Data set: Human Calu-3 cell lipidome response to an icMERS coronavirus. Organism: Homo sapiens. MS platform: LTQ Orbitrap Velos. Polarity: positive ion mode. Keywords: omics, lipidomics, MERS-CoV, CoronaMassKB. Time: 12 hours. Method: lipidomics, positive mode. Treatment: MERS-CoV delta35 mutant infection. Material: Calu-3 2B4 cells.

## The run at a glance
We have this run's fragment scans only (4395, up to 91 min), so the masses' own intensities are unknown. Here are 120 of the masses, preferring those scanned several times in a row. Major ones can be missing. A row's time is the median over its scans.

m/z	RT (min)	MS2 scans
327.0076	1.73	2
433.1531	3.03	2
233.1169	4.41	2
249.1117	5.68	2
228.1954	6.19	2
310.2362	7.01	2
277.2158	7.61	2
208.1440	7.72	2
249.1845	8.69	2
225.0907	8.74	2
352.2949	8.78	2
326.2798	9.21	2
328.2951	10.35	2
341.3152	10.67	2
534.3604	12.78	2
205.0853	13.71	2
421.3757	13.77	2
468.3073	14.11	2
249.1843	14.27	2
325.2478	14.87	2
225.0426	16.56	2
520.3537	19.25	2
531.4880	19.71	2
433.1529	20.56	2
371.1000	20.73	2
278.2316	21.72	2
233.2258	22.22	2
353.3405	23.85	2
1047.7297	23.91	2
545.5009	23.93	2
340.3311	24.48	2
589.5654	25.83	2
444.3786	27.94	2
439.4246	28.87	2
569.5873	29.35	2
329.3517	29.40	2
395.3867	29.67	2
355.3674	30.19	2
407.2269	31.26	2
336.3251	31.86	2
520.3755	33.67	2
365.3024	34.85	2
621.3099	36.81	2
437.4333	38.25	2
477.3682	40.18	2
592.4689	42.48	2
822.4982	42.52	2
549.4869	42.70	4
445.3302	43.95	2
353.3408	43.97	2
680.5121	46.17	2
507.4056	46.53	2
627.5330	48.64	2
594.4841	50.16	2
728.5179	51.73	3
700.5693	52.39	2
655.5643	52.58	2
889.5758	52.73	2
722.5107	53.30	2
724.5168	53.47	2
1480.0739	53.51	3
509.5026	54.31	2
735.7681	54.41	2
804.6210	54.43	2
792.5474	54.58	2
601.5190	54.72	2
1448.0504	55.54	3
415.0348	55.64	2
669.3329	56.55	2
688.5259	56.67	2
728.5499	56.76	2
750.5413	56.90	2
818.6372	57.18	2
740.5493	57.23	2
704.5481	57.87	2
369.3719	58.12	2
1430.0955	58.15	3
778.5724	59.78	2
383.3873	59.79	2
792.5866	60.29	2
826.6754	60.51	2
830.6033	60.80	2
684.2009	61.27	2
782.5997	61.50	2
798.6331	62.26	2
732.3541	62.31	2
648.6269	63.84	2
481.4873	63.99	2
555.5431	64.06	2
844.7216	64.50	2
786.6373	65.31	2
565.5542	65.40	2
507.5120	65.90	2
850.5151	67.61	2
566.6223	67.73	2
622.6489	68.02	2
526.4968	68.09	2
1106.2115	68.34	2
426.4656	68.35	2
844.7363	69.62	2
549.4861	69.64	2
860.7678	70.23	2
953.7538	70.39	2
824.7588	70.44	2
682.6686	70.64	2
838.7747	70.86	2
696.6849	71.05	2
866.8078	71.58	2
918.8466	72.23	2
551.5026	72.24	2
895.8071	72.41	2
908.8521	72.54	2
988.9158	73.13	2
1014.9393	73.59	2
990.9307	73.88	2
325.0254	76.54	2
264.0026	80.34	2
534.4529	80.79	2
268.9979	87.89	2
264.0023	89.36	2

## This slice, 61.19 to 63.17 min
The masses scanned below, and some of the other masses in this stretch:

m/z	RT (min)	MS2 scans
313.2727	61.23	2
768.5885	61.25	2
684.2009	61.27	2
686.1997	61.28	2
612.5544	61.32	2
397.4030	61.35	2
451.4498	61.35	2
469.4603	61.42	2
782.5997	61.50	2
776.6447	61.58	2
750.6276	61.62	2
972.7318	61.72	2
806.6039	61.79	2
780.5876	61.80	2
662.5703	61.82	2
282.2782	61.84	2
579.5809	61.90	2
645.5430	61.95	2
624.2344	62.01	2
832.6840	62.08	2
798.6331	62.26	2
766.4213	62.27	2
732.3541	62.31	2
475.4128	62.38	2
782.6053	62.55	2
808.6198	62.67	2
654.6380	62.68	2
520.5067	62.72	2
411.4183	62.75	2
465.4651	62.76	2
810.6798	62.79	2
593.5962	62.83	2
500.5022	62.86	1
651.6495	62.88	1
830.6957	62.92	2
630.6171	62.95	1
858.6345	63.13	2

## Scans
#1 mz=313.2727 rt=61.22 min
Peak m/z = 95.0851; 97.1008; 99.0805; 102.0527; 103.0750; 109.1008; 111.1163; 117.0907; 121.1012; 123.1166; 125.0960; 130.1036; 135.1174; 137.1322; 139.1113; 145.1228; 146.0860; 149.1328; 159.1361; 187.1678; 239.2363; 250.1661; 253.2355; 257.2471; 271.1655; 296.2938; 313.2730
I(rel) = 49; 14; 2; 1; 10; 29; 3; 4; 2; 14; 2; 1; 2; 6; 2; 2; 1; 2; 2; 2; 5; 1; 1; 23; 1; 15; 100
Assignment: Likely the lipid MG 16:0 (C19H38O4, [M+H-H2O]+). Estimated probability 0.72.
Fragment ions: 95.0851: C7H11+; 97.1008: C7H13+; 103.0750: C5H11O2+; 109.1008: C8H13+; 111.1163: C8H15+; 117.0907: C6H13O2+; 121.1012: C9H13+; 123.1166: C9H15+; 125.0960: C8H13O+; 135.1174: C10H15+; 137.1322: C10H17+; 239.2363: C16H31O+ (loss of C3H6O2); 257.2471: C16H33O2+ (loss of C3H4O); 313.2730: C19H37O3+ precursor

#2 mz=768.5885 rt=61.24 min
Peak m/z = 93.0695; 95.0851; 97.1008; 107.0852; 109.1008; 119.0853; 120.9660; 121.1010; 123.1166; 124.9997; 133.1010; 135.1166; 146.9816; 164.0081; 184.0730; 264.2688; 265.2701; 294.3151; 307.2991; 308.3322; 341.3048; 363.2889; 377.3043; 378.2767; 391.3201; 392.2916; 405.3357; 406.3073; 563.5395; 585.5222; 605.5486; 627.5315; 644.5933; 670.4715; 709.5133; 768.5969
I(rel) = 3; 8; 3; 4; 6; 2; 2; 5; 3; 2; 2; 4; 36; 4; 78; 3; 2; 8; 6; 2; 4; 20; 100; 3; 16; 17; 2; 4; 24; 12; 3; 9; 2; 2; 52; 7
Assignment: Ion formula probably C44H83NO7P+. This scan alone may not settle the call. Estimated probability 0.68.
Fragment ions: 95.0851: C7H11+; 109.1008: C8H13+; 121.1010: C9H13+; 184.0730: C5H15NO4P+; 294.3151: C20H40N+; 307.2991: C21H39O+; 341.3048: C21H41O3+; 363.2889: C23H39O3+; 377.3043: C24H41O3+; 391.3201: C25H43O3+; 392.2916: C20H43NO4P+; 563.5395: C37H71O3+; 585.5222: C39H69O3+; 627.5315: C41H71O4+; 709.5133: C41H74O7P+ (loss of C3H9N); 768.5969: C44H83NO7P+ precursor

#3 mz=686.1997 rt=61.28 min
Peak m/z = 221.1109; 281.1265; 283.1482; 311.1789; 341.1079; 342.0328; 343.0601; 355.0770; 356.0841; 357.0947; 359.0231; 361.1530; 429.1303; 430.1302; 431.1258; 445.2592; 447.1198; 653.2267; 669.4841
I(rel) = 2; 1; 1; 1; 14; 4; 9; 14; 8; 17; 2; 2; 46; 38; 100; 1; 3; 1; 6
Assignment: Likely siloxane background ion. This scan alone may not settle the call. Estimated probability 0.93.

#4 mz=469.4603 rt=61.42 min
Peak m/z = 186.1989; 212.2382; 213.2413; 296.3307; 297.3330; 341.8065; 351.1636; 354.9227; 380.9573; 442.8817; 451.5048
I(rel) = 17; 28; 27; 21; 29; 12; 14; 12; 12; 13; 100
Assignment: Ion formula probably C30H61O3+. This scan alone may not settle the call.

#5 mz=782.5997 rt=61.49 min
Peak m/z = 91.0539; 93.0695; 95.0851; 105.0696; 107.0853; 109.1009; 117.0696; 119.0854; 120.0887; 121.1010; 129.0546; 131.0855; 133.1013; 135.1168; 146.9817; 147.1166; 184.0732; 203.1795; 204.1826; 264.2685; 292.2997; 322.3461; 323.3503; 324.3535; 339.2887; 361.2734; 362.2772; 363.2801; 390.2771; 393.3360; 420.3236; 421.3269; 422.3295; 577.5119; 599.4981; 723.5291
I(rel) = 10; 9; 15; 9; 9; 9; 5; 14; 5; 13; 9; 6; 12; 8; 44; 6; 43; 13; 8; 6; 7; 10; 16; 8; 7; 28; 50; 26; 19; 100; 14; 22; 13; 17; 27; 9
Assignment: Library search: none. No confident formula. Low-mass fragments fit 147.1166 C11H15+, 135.1168 C10H15+, 133.1013 C10H13+, 131.0855 C10H11+, 129.0546 C6H9O3+, 121.1010 C9H13+, 119.0854 C9H11+, 117.0696 C9H9+, 109.1009 C8H13+, 107.0853 C8H11+, 105.0696 C8H9+, 95.0851 C7H11+, 93.0695 C7H9+, 91.0539 C7H7+.

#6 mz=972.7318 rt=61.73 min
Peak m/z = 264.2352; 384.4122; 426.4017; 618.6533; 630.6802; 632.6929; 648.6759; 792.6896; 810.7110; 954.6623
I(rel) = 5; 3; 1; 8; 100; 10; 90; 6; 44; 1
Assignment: Composition C54H102NO13+; not identified further. This scan alone may not settle the call. Estimated probability 0.98.
Fragment ions: 618.6533: C42H84NO+; 792.6896: C45H94NO9+; 810.7110: C53H94O5+•

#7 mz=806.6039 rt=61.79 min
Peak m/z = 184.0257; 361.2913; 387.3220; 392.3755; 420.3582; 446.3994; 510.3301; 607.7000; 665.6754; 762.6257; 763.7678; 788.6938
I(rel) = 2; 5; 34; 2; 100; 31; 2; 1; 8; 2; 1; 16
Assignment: Ion formula probably C47H85NO7P+. This scan alone may not settle the call. Estimated probability 0.69.
Fragment ions: 420.3582: C23H51NO3P+; 446.3994: C29H52NO2+

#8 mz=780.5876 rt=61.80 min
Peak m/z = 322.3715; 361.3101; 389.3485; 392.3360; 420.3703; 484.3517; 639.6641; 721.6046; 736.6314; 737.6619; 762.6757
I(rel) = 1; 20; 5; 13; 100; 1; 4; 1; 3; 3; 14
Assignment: Ion formula probably C45H83NO7P+.

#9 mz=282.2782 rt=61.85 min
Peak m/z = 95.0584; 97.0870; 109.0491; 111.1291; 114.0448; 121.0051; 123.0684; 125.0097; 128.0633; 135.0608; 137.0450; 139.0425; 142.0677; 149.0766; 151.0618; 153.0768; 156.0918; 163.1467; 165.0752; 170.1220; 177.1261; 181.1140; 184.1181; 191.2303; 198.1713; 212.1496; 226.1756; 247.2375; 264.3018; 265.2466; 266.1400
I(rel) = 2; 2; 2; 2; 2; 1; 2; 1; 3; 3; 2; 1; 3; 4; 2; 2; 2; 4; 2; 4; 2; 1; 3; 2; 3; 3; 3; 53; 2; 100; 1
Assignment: Composition C18H36NO+; not identified further. This scan alone may not settle the call. Much of the strong signal is not assigned to this ion.

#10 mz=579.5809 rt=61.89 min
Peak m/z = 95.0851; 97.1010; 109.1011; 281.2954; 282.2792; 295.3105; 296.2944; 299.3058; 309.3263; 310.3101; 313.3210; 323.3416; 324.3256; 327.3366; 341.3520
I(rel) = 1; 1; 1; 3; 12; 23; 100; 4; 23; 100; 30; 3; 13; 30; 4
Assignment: Likely N-[2-(heptadecanoylamino)ethyl]octadecanamide, CCCCCCCCCCCCCCCCCC(=O)NCCNC(=O)CCCCCCCCCCCCCCCC or a close isomer (C37H74N2O2, [M+H]+). Estimated probability 0.74.
Fragment ions: 282.2792: C18H36NO+; 295.3105: C19H39N2+; 296.2944: C19H38NO+; 309.3263: C20H41N2+; 310.3101: C20H40NO+; 313.3210: C19H41N2O+; 324.3256: C21H42NO+; 327.3366: C20H43N2O+

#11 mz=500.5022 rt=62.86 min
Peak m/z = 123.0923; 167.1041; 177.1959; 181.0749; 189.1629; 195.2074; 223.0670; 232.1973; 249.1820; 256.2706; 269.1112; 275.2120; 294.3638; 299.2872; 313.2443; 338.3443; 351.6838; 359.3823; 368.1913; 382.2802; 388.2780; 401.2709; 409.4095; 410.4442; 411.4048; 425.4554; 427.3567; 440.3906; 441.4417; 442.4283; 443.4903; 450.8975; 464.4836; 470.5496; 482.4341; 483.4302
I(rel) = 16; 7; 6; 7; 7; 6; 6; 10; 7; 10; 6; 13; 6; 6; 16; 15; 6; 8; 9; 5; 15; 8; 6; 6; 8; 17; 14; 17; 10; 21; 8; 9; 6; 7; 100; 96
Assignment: Ion formula probably C31H66NO3+. This scan alone may not settle the call. Much of the strong signal is not assigned to this ion.

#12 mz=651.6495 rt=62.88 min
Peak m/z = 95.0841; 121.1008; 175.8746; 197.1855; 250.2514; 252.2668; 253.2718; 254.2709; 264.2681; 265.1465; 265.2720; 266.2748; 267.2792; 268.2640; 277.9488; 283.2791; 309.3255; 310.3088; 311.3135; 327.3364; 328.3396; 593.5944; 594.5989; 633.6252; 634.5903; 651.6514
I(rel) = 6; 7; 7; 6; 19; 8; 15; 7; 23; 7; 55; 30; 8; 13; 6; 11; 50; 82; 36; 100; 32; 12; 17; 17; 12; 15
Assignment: Likely inorganic or metal-containing ion. This scan alone may not settle the call. Estimated probability 0.78.

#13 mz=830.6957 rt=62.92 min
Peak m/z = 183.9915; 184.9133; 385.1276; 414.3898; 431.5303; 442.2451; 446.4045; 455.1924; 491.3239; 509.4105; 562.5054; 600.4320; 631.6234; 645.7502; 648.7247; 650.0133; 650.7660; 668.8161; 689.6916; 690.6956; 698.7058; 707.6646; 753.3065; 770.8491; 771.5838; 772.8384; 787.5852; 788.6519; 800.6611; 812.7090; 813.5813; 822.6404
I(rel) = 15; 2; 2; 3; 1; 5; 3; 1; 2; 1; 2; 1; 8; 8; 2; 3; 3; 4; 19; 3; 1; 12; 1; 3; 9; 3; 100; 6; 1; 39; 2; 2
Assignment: Composition C48H97NO7P+; not identified further. This scan alone may not settle the call. Much of the strong signal is not assigned to this ion.

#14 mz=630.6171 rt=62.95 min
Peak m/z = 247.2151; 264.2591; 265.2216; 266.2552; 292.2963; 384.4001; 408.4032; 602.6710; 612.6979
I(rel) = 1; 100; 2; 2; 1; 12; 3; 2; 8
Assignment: Composition C42H80NO2+; not identified further. This scan alone may not settle the call. Much of the strong signal is not assigned to this ion.

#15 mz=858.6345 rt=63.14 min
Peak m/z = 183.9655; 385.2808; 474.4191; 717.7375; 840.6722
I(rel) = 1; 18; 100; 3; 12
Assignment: Composition C51H89NO7P+; not identified further. This scan alone may not settle the call. Estimated probability 0.96.

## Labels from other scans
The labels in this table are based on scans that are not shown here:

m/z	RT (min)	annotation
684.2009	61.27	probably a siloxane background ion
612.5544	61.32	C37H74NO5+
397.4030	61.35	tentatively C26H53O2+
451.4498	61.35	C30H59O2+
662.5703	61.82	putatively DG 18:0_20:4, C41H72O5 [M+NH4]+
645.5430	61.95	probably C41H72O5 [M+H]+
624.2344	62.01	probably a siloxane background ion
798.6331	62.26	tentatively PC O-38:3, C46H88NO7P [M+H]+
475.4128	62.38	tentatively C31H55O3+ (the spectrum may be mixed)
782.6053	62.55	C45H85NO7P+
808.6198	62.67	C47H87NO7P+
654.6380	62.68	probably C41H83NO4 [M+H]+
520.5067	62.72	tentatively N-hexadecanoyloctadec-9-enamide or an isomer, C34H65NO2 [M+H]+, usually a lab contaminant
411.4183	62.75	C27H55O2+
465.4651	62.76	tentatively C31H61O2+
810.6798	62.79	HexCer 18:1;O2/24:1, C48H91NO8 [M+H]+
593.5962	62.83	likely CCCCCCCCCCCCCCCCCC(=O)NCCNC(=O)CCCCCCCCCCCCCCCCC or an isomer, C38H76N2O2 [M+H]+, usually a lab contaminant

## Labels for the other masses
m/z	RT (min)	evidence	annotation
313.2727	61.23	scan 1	likely MG 16:0, C19H38O4 [M+H-H2O]+
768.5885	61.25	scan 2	tentatively C44H83NO7P+
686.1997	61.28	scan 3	probably a siloxane background ion
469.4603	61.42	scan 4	tentatively C30H61O3+
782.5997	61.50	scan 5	unknown
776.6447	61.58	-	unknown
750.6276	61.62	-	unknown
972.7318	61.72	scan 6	probably C54H102NO13+
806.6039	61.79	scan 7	tentatively C47H85NO7P+
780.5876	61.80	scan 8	tentatively C45H83NO7P+
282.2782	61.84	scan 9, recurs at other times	probably C18H36NO+ (the spectrum may be mixed) (perhaps background, or a peak's tail)
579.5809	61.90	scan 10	likely N-[2-(heptadecanoylamino)ethyl]octadecanamide or an isomer, C37H74N2O2 [M+H]+, usually a lab contaminant
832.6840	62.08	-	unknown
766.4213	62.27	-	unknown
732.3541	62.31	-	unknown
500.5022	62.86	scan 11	tentatively C31H66NO3+ (the spectrum may be mixed)
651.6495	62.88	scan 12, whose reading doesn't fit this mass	unknown
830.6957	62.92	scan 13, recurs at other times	probably C48H97NO7P+ (the spectrum may be mixed) (perhaps background, or a peak's tail)
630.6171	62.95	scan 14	probably C42H80NO2+ (the spectrum may be mixed)
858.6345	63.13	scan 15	probably C51H89NO7P+